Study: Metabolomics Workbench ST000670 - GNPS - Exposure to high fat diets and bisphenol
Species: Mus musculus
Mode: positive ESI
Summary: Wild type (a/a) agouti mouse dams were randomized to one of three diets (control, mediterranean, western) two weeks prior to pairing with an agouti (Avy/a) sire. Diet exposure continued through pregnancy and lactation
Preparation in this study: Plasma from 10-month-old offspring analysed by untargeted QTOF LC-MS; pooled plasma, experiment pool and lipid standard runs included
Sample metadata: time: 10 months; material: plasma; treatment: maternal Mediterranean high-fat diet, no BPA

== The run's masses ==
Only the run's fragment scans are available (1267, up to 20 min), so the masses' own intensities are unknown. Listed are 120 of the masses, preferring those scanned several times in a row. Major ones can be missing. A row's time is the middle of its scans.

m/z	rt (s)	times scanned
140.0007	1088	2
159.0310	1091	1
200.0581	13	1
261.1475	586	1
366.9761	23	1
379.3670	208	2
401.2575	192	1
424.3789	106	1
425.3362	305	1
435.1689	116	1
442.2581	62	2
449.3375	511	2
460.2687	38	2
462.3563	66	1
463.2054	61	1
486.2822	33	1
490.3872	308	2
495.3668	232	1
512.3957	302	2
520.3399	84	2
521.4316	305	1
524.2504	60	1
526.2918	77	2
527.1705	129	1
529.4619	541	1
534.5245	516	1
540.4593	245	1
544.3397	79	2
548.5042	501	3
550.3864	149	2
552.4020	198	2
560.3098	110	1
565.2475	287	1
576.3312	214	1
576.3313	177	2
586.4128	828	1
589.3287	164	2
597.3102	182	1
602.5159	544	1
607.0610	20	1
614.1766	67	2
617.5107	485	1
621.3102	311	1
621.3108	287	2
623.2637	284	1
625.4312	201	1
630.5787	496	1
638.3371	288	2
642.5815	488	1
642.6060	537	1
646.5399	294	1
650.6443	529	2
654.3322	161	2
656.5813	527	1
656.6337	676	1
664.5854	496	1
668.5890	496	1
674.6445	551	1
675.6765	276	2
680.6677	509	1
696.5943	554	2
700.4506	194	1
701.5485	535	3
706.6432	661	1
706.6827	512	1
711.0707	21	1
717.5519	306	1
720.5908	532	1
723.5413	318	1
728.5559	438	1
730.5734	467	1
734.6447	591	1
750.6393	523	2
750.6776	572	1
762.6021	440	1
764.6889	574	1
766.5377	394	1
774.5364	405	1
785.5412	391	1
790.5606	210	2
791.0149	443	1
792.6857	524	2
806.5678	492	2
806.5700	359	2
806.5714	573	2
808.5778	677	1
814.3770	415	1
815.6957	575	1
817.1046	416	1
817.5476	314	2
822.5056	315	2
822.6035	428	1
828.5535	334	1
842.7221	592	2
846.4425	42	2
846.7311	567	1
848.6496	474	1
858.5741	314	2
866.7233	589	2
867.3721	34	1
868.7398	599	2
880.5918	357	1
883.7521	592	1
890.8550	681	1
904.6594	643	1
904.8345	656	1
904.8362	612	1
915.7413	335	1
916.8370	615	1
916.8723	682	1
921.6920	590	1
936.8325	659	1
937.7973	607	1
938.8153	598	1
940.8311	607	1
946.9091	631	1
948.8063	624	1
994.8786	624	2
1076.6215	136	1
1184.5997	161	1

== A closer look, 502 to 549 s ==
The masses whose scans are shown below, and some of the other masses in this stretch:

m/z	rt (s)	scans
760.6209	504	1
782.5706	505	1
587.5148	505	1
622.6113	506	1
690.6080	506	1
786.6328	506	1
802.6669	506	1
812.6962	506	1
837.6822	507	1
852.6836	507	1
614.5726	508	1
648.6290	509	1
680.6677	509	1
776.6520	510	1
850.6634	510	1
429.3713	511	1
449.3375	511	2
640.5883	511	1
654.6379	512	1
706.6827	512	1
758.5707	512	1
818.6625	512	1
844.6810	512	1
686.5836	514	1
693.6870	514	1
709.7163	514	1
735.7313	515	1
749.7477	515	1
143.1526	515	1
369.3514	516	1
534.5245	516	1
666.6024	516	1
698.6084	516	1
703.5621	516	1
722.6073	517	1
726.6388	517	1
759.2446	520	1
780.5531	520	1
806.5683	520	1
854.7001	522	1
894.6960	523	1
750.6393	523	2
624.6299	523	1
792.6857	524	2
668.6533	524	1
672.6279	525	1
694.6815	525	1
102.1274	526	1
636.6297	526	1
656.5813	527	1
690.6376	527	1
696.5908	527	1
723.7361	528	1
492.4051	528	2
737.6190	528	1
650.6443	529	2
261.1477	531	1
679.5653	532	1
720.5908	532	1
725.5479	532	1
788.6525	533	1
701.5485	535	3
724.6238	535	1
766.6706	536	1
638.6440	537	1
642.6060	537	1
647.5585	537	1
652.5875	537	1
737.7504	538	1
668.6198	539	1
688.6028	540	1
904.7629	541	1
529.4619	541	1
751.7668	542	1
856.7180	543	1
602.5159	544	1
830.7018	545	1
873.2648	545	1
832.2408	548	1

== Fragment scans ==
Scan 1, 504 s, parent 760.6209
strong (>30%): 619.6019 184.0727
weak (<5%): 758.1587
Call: Ion formula C43H87NO7P+; adduct and structure open. Class: Glycerophospholipids.
Peaks:
  184.0727 C5H15NO4P+
  619.6019 C41H79O3+

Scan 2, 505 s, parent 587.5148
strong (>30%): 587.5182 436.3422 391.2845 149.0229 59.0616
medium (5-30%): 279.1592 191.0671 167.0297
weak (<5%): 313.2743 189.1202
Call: Best ion formula, uncertain: C37H67N2O3+. Another ion of the same compound would help confirm this.

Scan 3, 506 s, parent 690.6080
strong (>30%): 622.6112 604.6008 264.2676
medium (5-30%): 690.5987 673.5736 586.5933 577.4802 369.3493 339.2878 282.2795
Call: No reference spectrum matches. Candidate ion formulas, none certain: C43H80NO5+ 0.30.

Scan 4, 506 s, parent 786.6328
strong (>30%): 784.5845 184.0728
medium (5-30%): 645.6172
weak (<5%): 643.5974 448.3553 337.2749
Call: Formula only (level 4): ion C45H89NO7P+; adduct uncertain.
Peaks:
  184.0728 C5H15NO4P+
  337.2749 C21H37O3+
  645.6172 C43H81O3+

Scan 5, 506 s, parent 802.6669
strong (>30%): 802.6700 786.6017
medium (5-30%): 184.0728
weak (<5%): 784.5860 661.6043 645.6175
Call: Lipid: PC O-38:1 (C46H92NO7P, [M+H]+).
Peaks:
  184.0728 C5H15NO4P+
  645.6175 C43H81O3+
  802.6700 C46H93NO7P+ (precursor)

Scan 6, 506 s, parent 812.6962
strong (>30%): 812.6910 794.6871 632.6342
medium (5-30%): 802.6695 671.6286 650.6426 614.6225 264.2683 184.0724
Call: C48H94NO8+; most likely C48H93NO8 as [M+H]+. No structure assigned. Class: Sphingolipids.
Peaks:
  264.2683 C18H34N+
  614.6225 C42H80NO+
  632.6342 C42H82NO2+
  650.6426 C42H84NO3+
  671.6286 C45H83O3+
  794.6871 C48H92NO7+ loss of H2O
  812.6910 C48H94NO8+ (precursor)

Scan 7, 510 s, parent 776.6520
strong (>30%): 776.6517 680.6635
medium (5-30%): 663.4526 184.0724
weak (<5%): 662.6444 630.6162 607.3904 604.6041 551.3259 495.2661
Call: Probably PC O-36:0, C44H90NO7P, as [M+H]+.
Peaks:
  184.0724 C5H15NO4P+
  604.6041 C40H78NO2+
  776.6517 C44H91NO7P+ (precursor)

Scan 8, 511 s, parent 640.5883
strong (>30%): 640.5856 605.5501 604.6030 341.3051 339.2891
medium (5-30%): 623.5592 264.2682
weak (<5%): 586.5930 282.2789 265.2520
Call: Ion formula C39H78NO5+; adduct and structure open.
Peaks:
  264.2682 C18H34N+
  339.2891 C21H39O3+
  341.3051 C21H41O3+
  605.5501 C39H73O4+ loss of H2O + NH3
  623.5592 C39H75O5+ loss of NH3
  640.5856 C39H78NO5+ (precursor)

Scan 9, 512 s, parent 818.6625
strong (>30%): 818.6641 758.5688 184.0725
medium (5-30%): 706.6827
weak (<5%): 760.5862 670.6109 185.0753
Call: [M+H]+ of PC 38:0, C46H92NO8P (rule-based lipid annotation).
Peaks:
  184.0725 C5H15NO4P+
  818.6641 C46H93NO8P+ (precursor)

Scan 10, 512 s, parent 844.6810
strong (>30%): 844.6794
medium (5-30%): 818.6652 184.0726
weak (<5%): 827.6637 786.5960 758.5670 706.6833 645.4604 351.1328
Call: PC 40:1, C48H94NO8P, [M+H]+; phosphatidylcholine by its class-specific fragments. Sum composition; the individual chains are not resolved.
Peaks:
  184.0726 C5H15NO4P+
  758.5670 C42H81NO8P+ loss of C6H14
  786.5960 C44H85NO8P+ loss of C4H10
  818.6652 C46H93NO8P+ loss of C2H2
  844.6794 C48H95NO8P+ (precursor)

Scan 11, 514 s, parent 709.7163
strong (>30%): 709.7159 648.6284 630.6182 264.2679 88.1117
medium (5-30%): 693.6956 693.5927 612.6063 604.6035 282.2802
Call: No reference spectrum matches. Candidate ion formulas, none certain: C45H93N2O3+ 0.10. Fragments with one fitting formula: 88.1117 C5H14N+.

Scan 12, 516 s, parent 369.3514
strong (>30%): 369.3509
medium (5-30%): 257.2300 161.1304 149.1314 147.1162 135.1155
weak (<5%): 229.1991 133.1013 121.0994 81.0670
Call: Ion formula C27H45+; adduct and structure open. May be an in-source fragment.

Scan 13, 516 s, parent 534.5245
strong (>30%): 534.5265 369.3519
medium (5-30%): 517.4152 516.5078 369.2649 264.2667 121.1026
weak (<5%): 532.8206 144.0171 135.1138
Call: Best ion formula, uncertain: C35H68NO2+. Some main peaks are unassigned, so the spectrum may be mixed.

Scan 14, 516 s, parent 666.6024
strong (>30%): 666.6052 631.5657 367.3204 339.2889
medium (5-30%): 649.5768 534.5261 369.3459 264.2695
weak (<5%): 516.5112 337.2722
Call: Level 3: DG 18:1_20:1 | C41H76O5 | [M+NH4]+. Double-bond positions are not determined.
Peaks:
  264.2695 C18H34N+
  337.2722 C21H37O3+
  339.2889 C21H39O3+
  367.3204 C23H43O3+
  516.5112 C35H66NO+
  534.5261 C35H68NO2+
  631.5657 C41H75O4+ loss of H2O + NH3
  649.5768 C41H77O5+ loss of NH3
  666.6052 C41H80NO5+ (precursor)

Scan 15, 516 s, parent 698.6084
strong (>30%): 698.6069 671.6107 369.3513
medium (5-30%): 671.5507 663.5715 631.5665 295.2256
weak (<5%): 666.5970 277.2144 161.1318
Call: Ion formula C45H80NO4+; adduct and structure open.

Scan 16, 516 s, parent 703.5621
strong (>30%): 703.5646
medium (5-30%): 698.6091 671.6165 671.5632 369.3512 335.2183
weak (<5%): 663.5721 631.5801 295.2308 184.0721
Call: Best ion formula, uncertain: C45H76NaO4+.

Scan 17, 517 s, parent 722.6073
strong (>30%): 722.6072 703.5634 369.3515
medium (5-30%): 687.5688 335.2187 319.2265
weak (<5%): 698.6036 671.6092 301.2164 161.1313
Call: C47H80NO4+; most likely C47H76O4 as [M+NH4]+. No structure assigned. Class: Steroids and steroid derivatives.
Peaks:
  301.2164 C20H29O2+
  319.2265 C20H31O3+
  369.3515 C27H45+
  687.5688 C47H75O3+ loss of H2O + NH3
  722.6072 C47H80NO4+ (precursor)

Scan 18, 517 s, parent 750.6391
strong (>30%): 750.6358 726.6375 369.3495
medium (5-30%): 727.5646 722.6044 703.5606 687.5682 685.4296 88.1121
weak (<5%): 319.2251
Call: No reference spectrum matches. Candidate ion formulas, none certain: C49H84NO4+ 0.40. Mass differences fit C2H4 to 722.6044. Fragments with one fitting formula: 88.1121 C5H14N+.

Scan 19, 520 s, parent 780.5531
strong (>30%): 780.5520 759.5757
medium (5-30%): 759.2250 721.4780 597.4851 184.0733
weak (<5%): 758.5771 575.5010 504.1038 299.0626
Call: Best ion formula, uncertain: C44H79NO8P+.

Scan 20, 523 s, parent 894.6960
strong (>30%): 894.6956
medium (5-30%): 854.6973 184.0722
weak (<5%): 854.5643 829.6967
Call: C52H97NO8P+; most likely C52H96NO8P as [M+H]+. No structure assigned.
Peaks:
  184.0722 C5H15NO4P+
  894.6956 C52H97NO8P+ (precursor)

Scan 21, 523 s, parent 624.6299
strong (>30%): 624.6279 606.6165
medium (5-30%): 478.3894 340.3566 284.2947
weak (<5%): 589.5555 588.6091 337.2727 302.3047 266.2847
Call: [M+H]+ of Cer 40:0;O2, C40H81NO3; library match, given at the level the spectrum supports.
Peaks:
  266.2847 C18H36N+
  284.2947 C18H38NO+
  302.3047 C18H40NO2+
  340.3566 C22H46NO+
  588.6091 C40H78NO+ loss of 2 H2O
  606.6165 C40H80NO2+ loss of H2O
  624.6279 C40H82NO3+ (precursor)

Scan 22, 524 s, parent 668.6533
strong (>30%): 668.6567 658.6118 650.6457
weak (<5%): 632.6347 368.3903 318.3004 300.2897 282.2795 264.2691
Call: Ion formula C42H86NO4+; adduct and structure open.

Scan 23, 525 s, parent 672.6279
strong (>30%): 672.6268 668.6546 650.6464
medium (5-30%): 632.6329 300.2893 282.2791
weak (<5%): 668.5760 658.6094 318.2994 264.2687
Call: Ion formula C42H83NNaO3+; adduct and structure open. Another ion of the same compound would help confirm this. Some main peaks are unassigned, so the spectrum may be mixed.

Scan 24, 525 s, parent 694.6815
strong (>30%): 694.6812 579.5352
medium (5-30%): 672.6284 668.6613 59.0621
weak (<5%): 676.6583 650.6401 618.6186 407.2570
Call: Reads as inorganic or metal-containing ion.

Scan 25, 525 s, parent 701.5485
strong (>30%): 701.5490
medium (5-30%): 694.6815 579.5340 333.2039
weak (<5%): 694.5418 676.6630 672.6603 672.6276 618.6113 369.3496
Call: C45H74NaO4+; most likely C45H74O4 as [M+Na]+. No structure assigned. Another ion of the same compound would help confirm this.

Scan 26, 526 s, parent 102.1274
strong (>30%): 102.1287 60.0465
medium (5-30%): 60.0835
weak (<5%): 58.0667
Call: Best ion formula, uncertain: C6H16N+.

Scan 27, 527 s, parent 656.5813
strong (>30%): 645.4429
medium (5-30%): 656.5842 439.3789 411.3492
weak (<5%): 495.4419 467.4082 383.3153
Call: Ion formula C39H78NO6+; adduct and structure open. Some main peaks are unassigned, so the spectrum may be mixed.

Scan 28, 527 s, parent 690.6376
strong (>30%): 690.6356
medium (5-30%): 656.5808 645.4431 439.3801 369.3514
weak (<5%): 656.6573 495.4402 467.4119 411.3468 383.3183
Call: Ion formula C42H85NNaO4+; adduct and structure open. Class: Sphingolipids. Another ion of the same compound would help confirm this.
Peaks:
  383.3183 C23H43O4+
  439.3801 C27H51O4+
  467.4119 C29H55O4+
  690.6356 C42H85NNaO4+ (precursor)

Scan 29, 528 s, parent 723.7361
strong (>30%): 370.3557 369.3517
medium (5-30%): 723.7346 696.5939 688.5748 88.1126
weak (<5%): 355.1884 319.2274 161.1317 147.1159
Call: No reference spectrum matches. Candidate ion formulas, none certain: C46H95N2O3+ 0.57. If right, neutral C46H94N2O3, [M+H]+. Under C46H95N2O3+: fragments: 369.3517 C27H45+, 88.1126 C5H14N+.

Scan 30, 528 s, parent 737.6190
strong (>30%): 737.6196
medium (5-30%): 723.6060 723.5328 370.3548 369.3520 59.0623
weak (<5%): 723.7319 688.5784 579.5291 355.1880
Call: Best ion formula, uncertain: C47H81N2O4+. Another ion of the same compound would help confirm this.
Peaks:
  355.1880 C22H27O4+
  369.3520 C27H45+
  579.5291 C39H67N2O+
  723.6060 C46H79N2O4+ loss of CH2
  737.6196 C47H81N2O4+ (precursor)

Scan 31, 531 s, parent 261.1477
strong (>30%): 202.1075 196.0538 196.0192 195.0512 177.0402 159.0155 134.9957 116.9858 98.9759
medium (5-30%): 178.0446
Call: Best ion formula, uncertain: C16H21O3+. Another ion of the same compound would help confirm this. Some main peaks are unassigned, so the spectrum may be mixed.

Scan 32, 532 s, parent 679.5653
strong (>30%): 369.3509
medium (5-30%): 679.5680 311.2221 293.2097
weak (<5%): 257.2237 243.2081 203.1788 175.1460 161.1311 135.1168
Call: Elutes with scan 25, and together they fit one molecule, C45H74O4, as [M+Na]+ there and [M+H]+ here. That would make the ion C45H75O4+.
Peaks:
  293.2097 C18H29O3+
  311.2221 C18H31O4+
  369.3509 C27H45+
  679.5680 C45H75O4+ (precursor)

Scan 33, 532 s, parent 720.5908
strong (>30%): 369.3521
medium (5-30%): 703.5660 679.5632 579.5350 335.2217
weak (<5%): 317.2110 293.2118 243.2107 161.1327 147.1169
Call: [M+NH4]+ of C47H74O4; best candidate, uncertain: CCCCCC(O)C=CC1C(=O)C=CC1CC=CCCCC(=O)OC1CCC2(C)C(=CCC3C2CCC2(C)C(C(C)CCCC(C)C)CCC32)C1. Class: Steroids and steroid derivatives.
Chance of each structure for C47H74O4 [M+NH4]+:
  CCCCCC(O)C=CC1C(=O)C=CC1CC=CCCCC(=O)OC1CCC2(C)C(=CCC3C2CCC2(C)C(C(C)CCCC(C)C)CCC32)C1 (0.61)
  none of these (0.39)
Peaks:
  317.2110 C20H29O3+
  335.2217 C20H31O4+
  369.3521 C27H45+
  579.5350 C37H71O4+
  679.5632 C45H75O4+ loss of C2H3N
  703.5660 C47H75O4+ loss of NH3

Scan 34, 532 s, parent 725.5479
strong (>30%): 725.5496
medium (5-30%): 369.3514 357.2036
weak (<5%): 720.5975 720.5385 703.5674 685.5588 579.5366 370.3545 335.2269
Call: Appears at about the same time as scan 33, and the two masses fit one molecule, C47H74O4, as [M+NH4]+ there and [M+Na]+ here. [M+Na]+ of C47H74O4; best candidate, uncertain: CCCCCC(O)C=CC1C(=O)C=CC1CC=CCCCC(=O)OC1CCC2(C)C(=CCC3C2CCC2(C)C(C(C)CCCC(C)C)CCC32)C1. Another ion of the same compound would help confirm this.
Peaks:
  685.5588 C47H73O3+ loss of HNaO
  725.5496 C47H74NaO4+ (precursor)

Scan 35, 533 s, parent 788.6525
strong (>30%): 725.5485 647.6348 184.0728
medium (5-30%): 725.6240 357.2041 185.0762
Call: Ion formula C45H91NO7P+; adduct and structure open. Class: Glycerophospholipids.
Peaks:
  184.0728 C5H15NO4P+
  647.6348 C43H83O3+

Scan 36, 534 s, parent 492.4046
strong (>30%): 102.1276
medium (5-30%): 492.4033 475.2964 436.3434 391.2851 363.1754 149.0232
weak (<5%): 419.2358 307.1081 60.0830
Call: Best ion formula, uncertain: C30H54NO4+.
Peaks:
  102.1276 C6H16N+
  149.0232 C8H5O3+
  391.2851 C24H39O4+
  436.3434 C26H46NO4+ loss of C4H8
  492.4033 C30H54NO4+ (precursor)

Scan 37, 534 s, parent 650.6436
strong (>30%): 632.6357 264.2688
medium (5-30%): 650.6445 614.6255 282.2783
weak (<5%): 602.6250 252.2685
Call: Level 3: Cer 18:1;O2/24:0 | C42H83NO3 | [M+H]+.
Peaks:
  264.2688 C18H34N+
  282.2783 C18H36NO+
  614.6255 C42H80NO+ loss of 2 H2O
  632.6357 C42H82NO2+ loss of H2O
  650.6445 C42H84NO3+ (precursor)

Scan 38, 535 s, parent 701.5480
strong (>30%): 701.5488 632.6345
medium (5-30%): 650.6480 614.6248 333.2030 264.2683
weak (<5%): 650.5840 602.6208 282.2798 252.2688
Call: Ion formula C45H74NaO4+; adduct and structure open. Another ion of the same compound would help confirm this.

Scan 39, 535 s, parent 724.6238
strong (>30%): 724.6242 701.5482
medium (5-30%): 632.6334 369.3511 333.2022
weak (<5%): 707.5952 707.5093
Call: C47H82NO4+; most likely C47H78O4 as [M+NH4]+. No structure assigned. Some main peaks are unassigned, so the spectrum may be mixed.

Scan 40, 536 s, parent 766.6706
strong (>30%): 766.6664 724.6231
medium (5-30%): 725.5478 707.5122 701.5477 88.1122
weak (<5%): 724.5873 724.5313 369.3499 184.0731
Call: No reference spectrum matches. No formula scored well. Mass differences fit C3H6 to 724.6231. Fragments with one fitting formula: 88.1122 C5H14N+.

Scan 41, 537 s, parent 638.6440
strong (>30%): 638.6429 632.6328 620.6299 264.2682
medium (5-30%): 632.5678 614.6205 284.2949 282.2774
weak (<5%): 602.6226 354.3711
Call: Ion formula C41H84NO3+; adduct and structure open. Some main peaks are unassigned, so the spectrum may be mixed.

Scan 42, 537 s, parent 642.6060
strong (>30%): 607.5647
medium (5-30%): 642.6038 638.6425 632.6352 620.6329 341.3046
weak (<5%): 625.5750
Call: Fragments are those of a diacylglycerol. Mass fits DG 18:0_18:0, C39H76O5, as [M+NH4]+.
Peaks:
  341.3046 C21H41O3+
  607.5647 C39H75O4+ loss of H2O + NH3
  642.6038 C39H80NO5+ (precursor)

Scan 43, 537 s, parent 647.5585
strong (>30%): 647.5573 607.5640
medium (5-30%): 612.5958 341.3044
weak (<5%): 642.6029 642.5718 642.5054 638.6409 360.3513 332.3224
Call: Elutes with scan 42, and together they fit one molecule, C39H76O5, as [M+NH4]+ there and [M+Na]+ here. The ion is then C39H76NaO5+.
Peaks:
  341.3044 C21H41O3+
  647.5573 C39H76NaO5+ (precursor)

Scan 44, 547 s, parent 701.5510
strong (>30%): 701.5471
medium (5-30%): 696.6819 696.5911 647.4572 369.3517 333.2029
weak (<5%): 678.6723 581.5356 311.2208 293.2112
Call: Best ion formula, uncertain: C45H74NaO4+. Another ion of the same compound would help confirm this.

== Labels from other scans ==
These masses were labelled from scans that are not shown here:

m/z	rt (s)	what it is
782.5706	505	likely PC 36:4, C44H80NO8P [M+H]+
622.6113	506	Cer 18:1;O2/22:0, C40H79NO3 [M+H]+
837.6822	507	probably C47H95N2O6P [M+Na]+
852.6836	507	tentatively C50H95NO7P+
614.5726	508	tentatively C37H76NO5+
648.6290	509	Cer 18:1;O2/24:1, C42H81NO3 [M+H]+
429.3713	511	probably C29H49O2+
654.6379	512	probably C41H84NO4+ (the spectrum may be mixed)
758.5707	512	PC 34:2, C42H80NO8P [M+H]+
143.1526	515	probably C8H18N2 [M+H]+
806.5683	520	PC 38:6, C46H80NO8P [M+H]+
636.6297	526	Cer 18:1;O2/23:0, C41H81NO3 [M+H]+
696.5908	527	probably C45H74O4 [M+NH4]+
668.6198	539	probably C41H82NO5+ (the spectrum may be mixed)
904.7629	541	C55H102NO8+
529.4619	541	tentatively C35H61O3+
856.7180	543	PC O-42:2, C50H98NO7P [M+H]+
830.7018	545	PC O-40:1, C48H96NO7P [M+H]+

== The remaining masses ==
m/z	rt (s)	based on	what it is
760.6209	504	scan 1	C43H87NO7P+
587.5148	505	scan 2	tentatively C37H67N2O3+
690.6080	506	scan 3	unlabelled
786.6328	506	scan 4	C45H89NO7P+
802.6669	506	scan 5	PC O-38:1, C46H92NO7P [M+H]+
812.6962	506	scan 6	probably C48H93NO8 [M+H]+
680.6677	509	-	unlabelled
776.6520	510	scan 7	likely PC O-36:0, C44H90NO7P [M+H]+
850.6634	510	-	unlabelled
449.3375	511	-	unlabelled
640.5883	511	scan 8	C39H78NO5+
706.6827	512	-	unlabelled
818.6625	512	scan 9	PC 38:0, C46H92NO8P [M+H]+
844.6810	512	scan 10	PC 40:1, C48H94NO8P [M+H]+
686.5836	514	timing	probably [M+K]+ of the molecule that gives 648.6290 (Cer 18:1;O2/24:1)
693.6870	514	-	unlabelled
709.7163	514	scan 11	unlabelled
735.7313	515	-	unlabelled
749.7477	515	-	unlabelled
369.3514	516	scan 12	probably C27H45+
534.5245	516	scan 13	tentatively C35H68NO2+ (the spectrum may be mixed)
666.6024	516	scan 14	DG 18:1_20:1, C41H76O5 [M+NH4]+
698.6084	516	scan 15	probably C45H80NO4+
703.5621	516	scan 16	tentatively C45H76NaO4+
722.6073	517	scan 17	probably C47H76O4 [M+NH4]+
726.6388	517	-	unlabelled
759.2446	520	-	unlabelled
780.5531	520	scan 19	tentatively C44H79NO8P+
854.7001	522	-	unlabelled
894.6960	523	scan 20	probably C52H96NO8P [M+H]+
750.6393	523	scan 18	unlabelled
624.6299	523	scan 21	putatively Cer 40:0;O2, C40H81NO3 [M+H]+
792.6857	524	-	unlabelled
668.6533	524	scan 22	probably C42H86NO4+
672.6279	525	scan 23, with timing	probably [M+Na]+ of the molecule that gives 650.6443 (Cer 18:1;O2/24:0)
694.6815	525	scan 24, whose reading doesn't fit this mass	unlabelled
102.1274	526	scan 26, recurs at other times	tentatively C6H16N+ (perhaps background, or a peak's tail)
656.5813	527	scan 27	probably C39H78NO6+ (the spectrum may be mixed)
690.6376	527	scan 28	probably C42H85NNaO4+
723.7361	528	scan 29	unlabelled
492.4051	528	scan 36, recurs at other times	tentatively C30H54NO4+ (perhaps background, or a peak's tail)
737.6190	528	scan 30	tentatively C47H81N2O4+
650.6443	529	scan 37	Cer 18:1;O2/24:0, C42H83NO3 [M+H]+
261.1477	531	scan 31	tentatively C16H21O3+ (the spectrum may be mixed)
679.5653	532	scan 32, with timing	probably [M+H]+ of the molecule that gives 701.5485 (C45H74O4)
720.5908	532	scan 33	tentatively CCCCCC(O)C=CC1C(=O)C=CC1CC=CCCCC(=O)OC1CCC2(C)C(=CCC3C2CCC2(C)C(C(C)CCCC(C)C)CCC32)C1, C47H74O4 [M+NH4]+
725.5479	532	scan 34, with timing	probably [M+Na]+ of the molecule that gives 720.5908 (C47H74O4)
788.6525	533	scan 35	C45H91NO7P+
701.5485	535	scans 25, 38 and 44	probably C45H74O4 [M+Na]+
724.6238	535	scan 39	probably C47H78O4 [M+NH4]+ (the spectrum may be mixed)
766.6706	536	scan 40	unlabelled
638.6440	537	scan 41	probably C41H84NO3+ (the spectrum may be mixed)
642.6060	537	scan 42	DG 18:0_18:0, C39H76O5 [M+NH4]+
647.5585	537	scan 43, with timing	probably [M+Na]+ of the molecule that gives 642.6060 (DG 18:0_18:0)
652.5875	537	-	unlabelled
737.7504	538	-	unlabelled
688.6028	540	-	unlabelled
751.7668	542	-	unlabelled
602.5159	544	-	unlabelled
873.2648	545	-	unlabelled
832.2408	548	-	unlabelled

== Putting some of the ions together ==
- At 509 s, 2 masses probably come from one molecule, Cer 18:1;O2/24:1 (C42H81NO3): 648.6290 [M+H]+ and 686.5836 [M+K]+.
- At 529 s, 2 masses probably come from one molecule, Cer 18:1;O2/24:0 (C42H83NO3): 650.6443 [M+H]+ and 672.6279 [M+Na]+.
- At 532 s, 2 masses probably come from one molecule, tentatively CCCCCC(O)C=CC1C(=O)C=CC1CC=CCCCC(=O)OC1CCC2(C)C(=CCC3C2CCC2(C)C(C(C)CCCC(C)C)CCC32)C1 (C47H74O4): 720.5908 [M+NH4]+ and 725.5479 [M+Na]+.
- At 535 s, 2 masses probably come from one molecule, C45H74O4: 701.5485 [M+Na]+ and 679.5653 [M+H]+.
- At 537 s, 2 masses probably come from one molecule, DG 18:0_18:0 (C39H76O5): 642.6060 [M+NH4]+ and 647.5585 [M+Na]+.